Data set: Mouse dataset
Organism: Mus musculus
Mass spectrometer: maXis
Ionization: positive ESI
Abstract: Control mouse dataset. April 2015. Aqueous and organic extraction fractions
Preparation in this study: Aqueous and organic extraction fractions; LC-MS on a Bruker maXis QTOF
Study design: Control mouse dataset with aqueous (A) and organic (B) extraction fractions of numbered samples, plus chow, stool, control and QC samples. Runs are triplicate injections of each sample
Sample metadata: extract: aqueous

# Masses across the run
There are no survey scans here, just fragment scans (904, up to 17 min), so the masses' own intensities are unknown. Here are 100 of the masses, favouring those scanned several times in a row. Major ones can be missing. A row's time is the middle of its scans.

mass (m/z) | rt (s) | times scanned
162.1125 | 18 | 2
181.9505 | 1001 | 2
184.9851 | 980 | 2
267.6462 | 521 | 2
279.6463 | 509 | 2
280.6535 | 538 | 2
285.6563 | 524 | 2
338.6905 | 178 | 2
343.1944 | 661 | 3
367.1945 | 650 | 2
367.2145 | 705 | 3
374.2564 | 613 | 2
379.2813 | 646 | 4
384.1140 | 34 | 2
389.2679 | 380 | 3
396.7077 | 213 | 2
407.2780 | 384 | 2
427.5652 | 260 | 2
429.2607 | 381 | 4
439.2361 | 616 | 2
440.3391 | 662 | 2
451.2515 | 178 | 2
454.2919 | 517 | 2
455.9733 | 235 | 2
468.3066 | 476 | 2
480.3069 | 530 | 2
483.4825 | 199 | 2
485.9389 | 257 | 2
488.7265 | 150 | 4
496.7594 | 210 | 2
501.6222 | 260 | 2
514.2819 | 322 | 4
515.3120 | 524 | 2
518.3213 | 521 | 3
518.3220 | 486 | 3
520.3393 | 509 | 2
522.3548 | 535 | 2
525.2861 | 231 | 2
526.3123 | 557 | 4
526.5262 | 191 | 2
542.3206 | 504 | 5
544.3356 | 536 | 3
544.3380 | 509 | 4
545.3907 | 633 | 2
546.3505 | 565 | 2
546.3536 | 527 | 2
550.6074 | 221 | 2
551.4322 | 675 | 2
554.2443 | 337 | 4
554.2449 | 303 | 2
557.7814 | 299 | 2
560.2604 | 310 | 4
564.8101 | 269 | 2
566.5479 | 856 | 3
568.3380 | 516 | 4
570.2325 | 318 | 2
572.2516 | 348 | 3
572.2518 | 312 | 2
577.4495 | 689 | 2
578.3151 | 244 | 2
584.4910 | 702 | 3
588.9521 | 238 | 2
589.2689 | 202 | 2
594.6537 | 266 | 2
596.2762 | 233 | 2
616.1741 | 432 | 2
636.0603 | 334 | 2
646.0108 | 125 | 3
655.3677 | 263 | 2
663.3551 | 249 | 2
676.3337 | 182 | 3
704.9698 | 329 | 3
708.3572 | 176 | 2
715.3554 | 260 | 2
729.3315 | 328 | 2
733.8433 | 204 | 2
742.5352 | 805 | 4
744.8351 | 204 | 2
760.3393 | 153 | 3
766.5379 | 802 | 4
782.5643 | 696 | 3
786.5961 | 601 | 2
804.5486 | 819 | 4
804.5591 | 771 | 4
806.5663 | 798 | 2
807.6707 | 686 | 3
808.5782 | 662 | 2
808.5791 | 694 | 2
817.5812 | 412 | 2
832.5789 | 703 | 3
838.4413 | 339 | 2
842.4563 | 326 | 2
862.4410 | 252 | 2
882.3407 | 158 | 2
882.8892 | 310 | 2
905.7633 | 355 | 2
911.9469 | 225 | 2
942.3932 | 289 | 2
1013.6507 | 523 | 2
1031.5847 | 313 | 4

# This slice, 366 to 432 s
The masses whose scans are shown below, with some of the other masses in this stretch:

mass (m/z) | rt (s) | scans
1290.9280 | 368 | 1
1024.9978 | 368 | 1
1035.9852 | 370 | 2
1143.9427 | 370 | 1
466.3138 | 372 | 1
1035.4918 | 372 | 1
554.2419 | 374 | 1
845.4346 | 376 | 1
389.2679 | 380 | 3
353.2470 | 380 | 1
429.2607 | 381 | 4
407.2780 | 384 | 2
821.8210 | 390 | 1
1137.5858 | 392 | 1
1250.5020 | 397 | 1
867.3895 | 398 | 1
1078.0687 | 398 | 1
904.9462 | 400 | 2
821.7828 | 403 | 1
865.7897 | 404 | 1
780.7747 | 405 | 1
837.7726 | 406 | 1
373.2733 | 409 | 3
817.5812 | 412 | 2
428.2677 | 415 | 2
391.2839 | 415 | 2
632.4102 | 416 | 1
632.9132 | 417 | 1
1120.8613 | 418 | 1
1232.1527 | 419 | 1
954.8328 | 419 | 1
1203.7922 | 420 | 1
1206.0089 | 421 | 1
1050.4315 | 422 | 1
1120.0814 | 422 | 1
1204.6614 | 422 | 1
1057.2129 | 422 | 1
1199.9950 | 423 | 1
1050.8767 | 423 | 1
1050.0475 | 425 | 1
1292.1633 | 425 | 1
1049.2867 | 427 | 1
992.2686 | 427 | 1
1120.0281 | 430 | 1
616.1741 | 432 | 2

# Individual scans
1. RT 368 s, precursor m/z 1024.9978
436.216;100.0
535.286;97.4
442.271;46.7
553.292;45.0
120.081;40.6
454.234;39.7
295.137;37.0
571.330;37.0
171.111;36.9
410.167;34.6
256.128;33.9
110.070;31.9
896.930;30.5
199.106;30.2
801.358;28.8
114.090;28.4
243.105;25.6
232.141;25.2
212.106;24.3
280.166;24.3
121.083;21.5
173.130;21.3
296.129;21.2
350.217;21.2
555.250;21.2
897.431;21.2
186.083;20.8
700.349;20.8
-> By mass alone: 120.081 C8H10N+.

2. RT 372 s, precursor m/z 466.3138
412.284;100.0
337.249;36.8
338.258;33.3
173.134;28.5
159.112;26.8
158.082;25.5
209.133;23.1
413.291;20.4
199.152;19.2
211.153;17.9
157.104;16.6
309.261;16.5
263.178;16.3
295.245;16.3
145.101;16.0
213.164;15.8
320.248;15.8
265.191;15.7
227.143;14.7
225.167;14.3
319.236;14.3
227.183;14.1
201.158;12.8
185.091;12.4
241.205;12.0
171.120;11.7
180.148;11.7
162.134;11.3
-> The ion is C26H44NO6+.

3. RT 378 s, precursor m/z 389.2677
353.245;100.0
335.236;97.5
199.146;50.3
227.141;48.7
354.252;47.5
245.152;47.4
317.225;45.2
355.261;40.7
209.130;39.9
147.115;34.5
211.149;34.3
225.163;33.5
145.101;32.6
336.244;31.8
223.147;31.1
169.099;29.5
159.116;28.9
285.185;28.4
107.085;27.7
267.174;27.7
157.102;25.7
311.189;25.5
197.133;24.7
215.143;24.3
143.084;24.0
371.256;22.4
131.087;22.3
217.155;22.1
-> The ion is C24H37O4+.
Annotated peaks: 107.085 = C8H11+ | 143.084 = C11H11+ | 145.101 = C11H13+ | 157.102 = C12H13+ | 159.116 = C12H15+ | 197.133 = C15H17+ loss of C9H20O4 | 199.146 = C15H19+ loss of C9H18O4 | 209.130 = C16H17+ | 211.149 = C16H19+ loss of C8H18O4 | 215.143 = C15H19O+ loss of C9H18O3 | 225.163 = C17H21+ loss of C7H16O4 | 227.141 = C16H19O+ loss of C8H18O3 | 245.152 = C16H21O2+ loss of C8H16O2 | 285.185 = C19H25O2+ loss of C5H12O2 | 317.225 = C24H29+ | 335.236 = C24H31O+ loss of 3 H2O | 336.244 = C24H32O+• | 353.245 = C24H33O2+ loss of 2 H2O | 354.252 = C24H34O2+• | 371.256 = C24H35O3+ loss of H2O

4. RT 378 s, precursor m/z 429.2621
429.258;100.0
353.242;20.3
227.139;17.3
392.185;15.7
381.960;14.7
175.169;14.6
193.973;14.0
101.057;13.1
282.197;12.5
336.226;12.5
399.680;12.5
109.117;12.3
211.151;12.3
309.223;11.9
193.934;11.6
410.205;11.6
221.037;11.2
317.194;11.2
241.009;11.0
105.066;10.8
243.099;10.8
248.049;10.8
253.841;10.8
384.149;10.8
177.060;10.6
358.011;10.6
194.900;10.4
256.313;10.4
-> Ion formula probably C24H38NaO5+. A better scan would help confirm this.

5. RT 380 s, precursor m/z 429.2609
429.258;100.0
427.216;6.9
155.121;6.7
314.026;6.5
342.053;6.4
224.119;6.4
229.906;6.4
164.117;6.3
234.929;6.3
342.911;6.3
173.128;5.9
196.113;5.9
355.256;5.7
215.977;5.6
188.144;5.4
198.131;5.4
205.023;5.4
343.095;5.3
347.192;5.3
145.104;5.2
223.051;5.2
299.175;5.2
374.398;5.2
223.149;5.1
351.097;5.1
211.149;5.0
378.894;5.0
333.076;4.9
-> The ion is C24H38NaO5+. A better scan would help confirm this.

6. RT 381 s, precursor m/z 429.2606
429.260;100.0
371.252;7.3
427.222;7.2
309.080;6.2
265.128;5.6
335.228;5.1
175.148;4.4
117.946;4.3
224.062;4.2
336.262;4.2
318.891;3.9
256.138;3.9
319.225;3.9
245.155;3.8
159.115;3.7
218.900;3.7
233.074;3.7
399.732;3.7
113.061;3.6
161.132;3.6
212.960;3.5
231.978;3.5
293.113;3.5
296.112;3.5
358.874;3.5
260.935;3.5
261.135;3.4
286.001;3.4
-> The ion is C24H38NaO5+. A better scan would help confirm this.

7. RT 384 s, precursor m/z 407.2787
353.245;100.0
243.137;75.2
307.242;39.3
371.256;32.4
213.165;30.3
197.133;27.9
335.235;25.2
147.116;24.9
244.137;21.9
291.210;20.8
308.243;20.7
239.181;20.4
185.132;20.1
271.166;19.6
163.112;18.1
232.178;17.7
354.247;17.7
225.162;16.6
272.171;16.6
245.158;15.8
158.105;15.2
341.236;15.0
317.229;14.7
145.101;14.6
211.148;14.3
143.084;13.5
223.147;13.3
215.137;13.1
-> [M+H]+ of C24H38O5, probably 3-alpha-7-beta-12-keto, CC(CCC(=O)O)C1CCC2C3C(O)CC4CC(O)CCC4(C)C3CC(=O)C12C.
Annotated peaks: 143.084 = C11H11+ | 145.101 = C11H13+ | 147.116 = C11H15+ | 163.112 = C11H15O+ | 185.132 = C14H17+ | 197.133 = C15H17+ | 211.148 = C16H19+ | 213.165 = C16H21+ loss of C8H18O5 | 223.147 = C17H19+ | 291.210 = C22H27+ | 307.242 = C23H31+ | 317.229 = C17H33O5+ loss of C7H6 | 335.235 = C24H31O+ | 353.245 = C24H33O2+ loss of 3 H2O | 371.256 = C24H35O3+ loss of 2 H2O
Candidates for C24H38O5 [M+H]+, with the chance of each: 3-alpha-7-beta-12-keto, CC(CCC(=O)O)C1CCC2C3C(O)CC4CC(O)CCC4(C)C3CC(=O)C12C: 0.75 | CC(CCC(=O)O)C1CC(=O)C2C3CCC4CC(O)CCC4(C)C3CC(O)C12C: 0.03 | none of these: 0.22

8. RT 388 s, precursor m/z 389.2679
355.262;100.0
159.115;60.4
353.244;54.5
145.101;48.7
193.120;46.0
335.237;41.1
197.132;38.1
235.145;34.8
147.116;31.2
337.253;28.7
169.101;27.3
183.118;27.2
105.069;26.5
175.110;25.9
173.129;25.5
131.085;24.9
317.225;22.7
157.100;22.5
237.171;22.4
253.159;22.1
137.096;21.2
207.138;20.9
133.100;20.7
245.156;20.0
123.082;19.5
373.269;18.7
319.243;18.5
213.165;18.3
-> The ion is C24H37O4+.

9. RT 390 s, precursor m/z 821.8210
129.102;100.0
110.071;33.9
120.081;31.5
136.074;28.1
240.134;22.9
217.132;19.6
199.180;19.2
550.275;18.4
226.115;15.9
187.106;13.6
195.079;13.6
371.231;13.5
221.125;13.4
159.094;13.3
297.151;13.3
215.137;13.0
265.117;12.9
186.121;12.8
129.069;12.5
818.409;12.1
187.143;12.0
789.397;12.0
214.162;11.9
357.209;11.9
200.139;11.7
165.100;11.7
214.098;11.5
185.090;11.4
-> By mass alone: 129.069 C10H9+, 120.081 C8H10N+.

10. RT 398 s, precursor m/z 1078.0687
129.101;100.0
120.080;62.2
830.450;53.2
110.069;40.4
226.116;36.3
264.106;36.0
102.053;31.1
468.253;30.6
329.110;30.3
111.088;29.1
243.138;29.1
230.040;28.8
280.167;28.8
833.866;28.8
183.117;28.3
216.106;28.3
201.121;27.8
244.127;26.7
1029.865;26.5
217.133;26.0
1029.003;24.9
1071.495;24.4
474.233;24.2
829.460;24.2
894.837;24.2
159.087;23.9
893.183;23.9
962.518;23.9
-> By mass alone: 120.080 C8H10N+, 102.053 C4H8NO2+.

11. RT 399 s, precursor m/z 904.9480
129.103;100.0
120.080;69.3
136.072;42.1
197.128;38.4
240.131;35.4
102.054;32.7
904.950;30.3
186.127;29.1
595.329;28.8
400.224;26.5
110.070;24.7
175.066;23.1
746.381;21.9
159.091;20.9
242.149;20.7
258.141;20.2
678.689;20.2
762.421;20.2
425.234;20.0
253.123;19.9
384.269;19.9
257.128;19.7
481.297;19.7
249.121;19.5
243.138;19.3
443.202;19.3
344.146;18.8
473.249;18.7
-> By mass alone: 102.054 C4H8NO2+.

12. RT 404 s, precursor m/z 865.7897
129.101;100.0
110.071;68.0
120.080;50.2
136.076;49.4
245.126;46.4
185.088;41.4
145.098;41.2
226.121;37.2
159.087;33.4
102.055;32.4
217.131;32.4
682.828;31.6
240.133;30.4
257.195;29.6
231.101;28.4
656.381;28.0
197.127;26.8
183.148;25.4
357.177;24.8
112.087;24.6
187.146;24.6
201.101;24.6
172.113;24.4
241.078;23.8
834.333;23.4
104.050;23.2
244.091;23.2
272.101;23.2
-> By mass alone: 136.076 C8H10NO+, 104.050 C7H6N+, 102.055 C4H8NO2+.

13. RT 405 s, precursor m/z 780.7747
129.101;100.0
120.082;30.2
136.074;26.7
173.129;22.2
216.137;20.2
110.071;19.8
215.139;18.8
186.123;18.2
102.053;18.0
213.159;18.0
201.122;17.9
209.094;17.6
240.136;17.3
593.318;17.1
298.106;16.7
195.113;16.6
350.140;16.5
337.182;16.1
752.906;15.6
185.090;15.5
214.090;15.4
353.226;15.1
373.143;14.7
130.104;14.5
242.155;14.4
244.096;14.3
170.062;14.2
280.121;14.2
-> By mass alone: 102.053 C4H8NO2+.

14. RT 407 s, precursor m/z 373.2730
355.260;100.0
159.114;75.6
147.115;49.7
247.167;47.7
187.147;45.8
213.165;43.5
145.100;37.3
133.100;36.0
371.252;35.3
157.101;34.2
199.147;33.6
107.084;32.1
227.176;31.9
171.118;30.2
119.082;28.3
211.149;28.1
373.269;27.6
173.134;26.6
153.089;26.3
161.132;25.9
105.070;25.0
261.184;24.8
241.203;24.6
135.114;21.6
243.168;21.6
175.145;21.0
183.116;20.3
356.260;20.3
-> cholic acid, CC(CCC(=O)O)C1CCC2C3C(O)CC4CC(O)CCC4(C)C3CC(O)C12C or a close isomer (C24H40O5, [M+H-2H2O]+).

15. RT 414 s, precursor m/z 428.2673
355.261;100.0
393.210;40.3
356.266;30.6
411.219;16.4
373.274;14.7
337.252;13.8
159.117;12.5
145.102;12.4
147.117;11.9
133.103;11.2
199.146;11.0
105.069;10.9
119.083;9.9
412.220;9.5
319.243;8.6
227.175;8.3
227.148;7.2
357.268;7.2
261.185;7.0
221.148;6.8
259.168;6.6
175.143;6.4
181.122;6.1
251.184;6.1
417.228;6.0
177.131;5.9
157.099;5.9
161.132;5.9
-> By mass alone: 161.132 C12H17+, 159.117 C12H15+, 147.117 C11H15+.

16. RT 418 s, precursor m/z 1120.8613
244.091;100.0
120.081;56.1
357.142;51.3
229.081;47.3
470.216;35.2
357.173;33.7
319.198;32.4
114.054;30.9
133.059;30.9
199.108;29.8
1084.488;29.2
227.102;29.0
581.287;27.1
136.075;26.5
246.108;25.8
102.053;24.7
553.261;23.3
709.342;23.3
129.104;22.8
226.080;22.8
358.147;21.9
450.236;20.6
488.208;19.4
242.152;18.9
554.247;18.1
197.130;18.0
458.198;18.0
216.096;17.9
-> By mass alone: 120.081 C8H10N+, 114.054 C5H8NO2+.

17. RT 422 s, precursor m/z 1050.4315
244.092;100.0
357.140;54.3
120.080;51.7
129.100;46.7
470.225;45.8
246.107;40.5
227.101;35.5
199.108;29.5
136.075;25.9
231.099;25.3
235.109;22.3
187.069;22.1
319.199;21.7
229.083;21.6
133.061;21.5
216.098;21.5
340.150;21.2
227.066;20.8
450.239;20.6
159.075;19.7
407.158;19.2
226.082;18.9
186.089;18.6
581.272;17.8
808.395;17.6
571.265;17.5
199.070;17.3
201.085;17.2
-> By mass alone: 120.080 C8H10N+.

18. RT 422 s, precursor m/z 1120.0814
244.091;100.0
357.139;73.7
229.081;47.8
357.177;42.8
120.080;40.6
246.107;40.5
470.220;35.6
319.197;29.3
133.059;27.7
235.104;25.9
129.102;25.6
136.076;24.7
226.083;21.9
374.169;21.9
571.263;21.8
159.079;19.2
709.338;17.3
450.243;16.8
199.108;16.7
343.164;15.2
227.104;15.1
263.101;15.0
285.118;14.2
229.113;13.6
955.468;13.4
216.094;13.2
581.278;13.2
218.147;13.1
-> By mass alone: 136.076 C8H10NO+, 120.080 C8H10N+.

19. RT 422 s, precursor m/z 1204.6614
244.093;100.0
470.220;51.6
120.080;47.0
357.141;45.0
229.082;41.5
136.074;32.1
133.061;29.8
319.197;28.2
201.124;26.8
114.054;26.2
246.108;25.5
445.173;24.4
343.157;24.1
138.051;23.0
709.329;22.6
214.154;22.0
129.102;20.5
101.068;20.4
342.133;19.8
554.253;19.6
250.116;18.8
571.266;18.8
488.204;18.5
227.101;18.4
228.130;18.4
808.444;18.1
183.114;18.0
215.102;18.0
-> By mass alone: 120.080 C8H10N+.

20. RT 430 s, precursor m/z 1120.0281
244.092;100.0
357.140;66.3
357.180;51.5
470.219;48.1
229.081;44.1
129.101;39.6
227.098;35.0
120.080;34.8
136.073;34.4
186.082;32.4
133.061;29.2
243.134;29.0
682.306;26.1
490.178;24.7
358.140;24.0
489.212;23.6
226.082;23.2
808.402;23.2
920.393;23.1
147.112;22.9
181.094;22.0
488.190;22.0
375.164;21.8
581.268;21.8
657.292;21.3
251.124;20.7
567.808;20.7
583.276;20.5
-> By mass alone: 147.112 C6H15N2O2+, 120.080 C8H10N+.

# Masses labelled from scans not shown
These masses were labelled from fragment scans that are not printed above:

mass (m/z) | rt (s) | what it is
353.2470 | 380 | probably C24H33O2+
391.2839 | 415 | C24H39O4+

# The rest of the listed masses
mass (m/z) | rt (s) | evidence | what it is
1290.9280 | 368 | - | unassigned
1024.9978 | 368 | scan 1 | unassigned
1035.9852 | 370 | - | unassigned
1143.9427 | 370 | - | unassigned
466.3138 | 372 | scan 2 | probably C26H44NO6+
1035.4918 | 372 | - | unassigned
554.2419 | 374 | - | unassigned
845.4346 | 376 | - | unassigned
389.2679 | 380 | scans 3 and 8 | C24H37O4+
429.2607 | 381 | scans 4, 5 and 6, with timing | probably [M+Na]+ of the molecule that gives 407.2780 (likely 3-alpha-7-beta-12-keto)
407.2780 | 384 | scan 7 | likely 3-alpha-7-beta-12-keto, C24H38O5 [M+H]+
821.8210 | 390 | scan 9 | unassigned
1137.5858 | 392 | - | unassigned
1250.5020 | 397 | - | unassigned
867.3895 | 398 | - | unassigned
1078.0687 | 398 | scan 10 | unassigned
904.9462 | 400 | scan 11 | unassigned
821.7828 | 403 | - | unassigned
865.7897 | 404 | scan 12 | unassigned
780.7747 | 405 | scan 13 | unassigned
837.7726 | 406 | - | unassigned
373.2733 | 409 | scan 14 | likely cholic acid or an isomer, C24H40O5 [M+H-2H2O]+
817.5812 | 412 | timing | probably [2M+H]+ of the molecule that gives 373.2733 (likely cholic acid or an isomer)
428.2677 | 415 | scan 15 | unassigned
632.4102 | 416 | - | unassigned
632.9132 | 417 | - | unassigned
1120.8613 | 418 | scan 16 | unassigned
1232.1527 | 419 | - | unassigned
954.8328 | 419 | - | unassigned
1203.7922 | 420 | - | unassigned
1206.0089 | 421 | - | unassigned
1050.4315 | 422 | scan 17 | unassigned
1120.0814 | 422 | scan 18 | unassigned
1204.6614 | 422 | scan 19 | unassigned
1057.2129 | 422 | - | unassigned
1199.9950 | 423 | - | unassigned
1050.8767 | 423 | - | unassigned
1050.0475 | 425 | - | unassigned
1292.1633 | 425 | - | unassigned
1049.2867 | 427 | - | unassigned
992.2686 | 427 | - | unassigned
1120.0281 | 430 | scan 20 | unassigned
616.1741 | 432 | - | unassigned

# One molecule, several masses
- At 384 s, 2 masses probably come from one molecule, likely 3-alpha-7-beta-12-keto (C24H38O5): 407.2780 [M+H]+ and 429.2607 [M+Na]+.
- At 409 s, 2 masses probably come from one molecule, likely cholic acid or an isomer (C24H40O5): 373.2733 [M+H-2H2O]+ and 817.5812 [2M+H]+.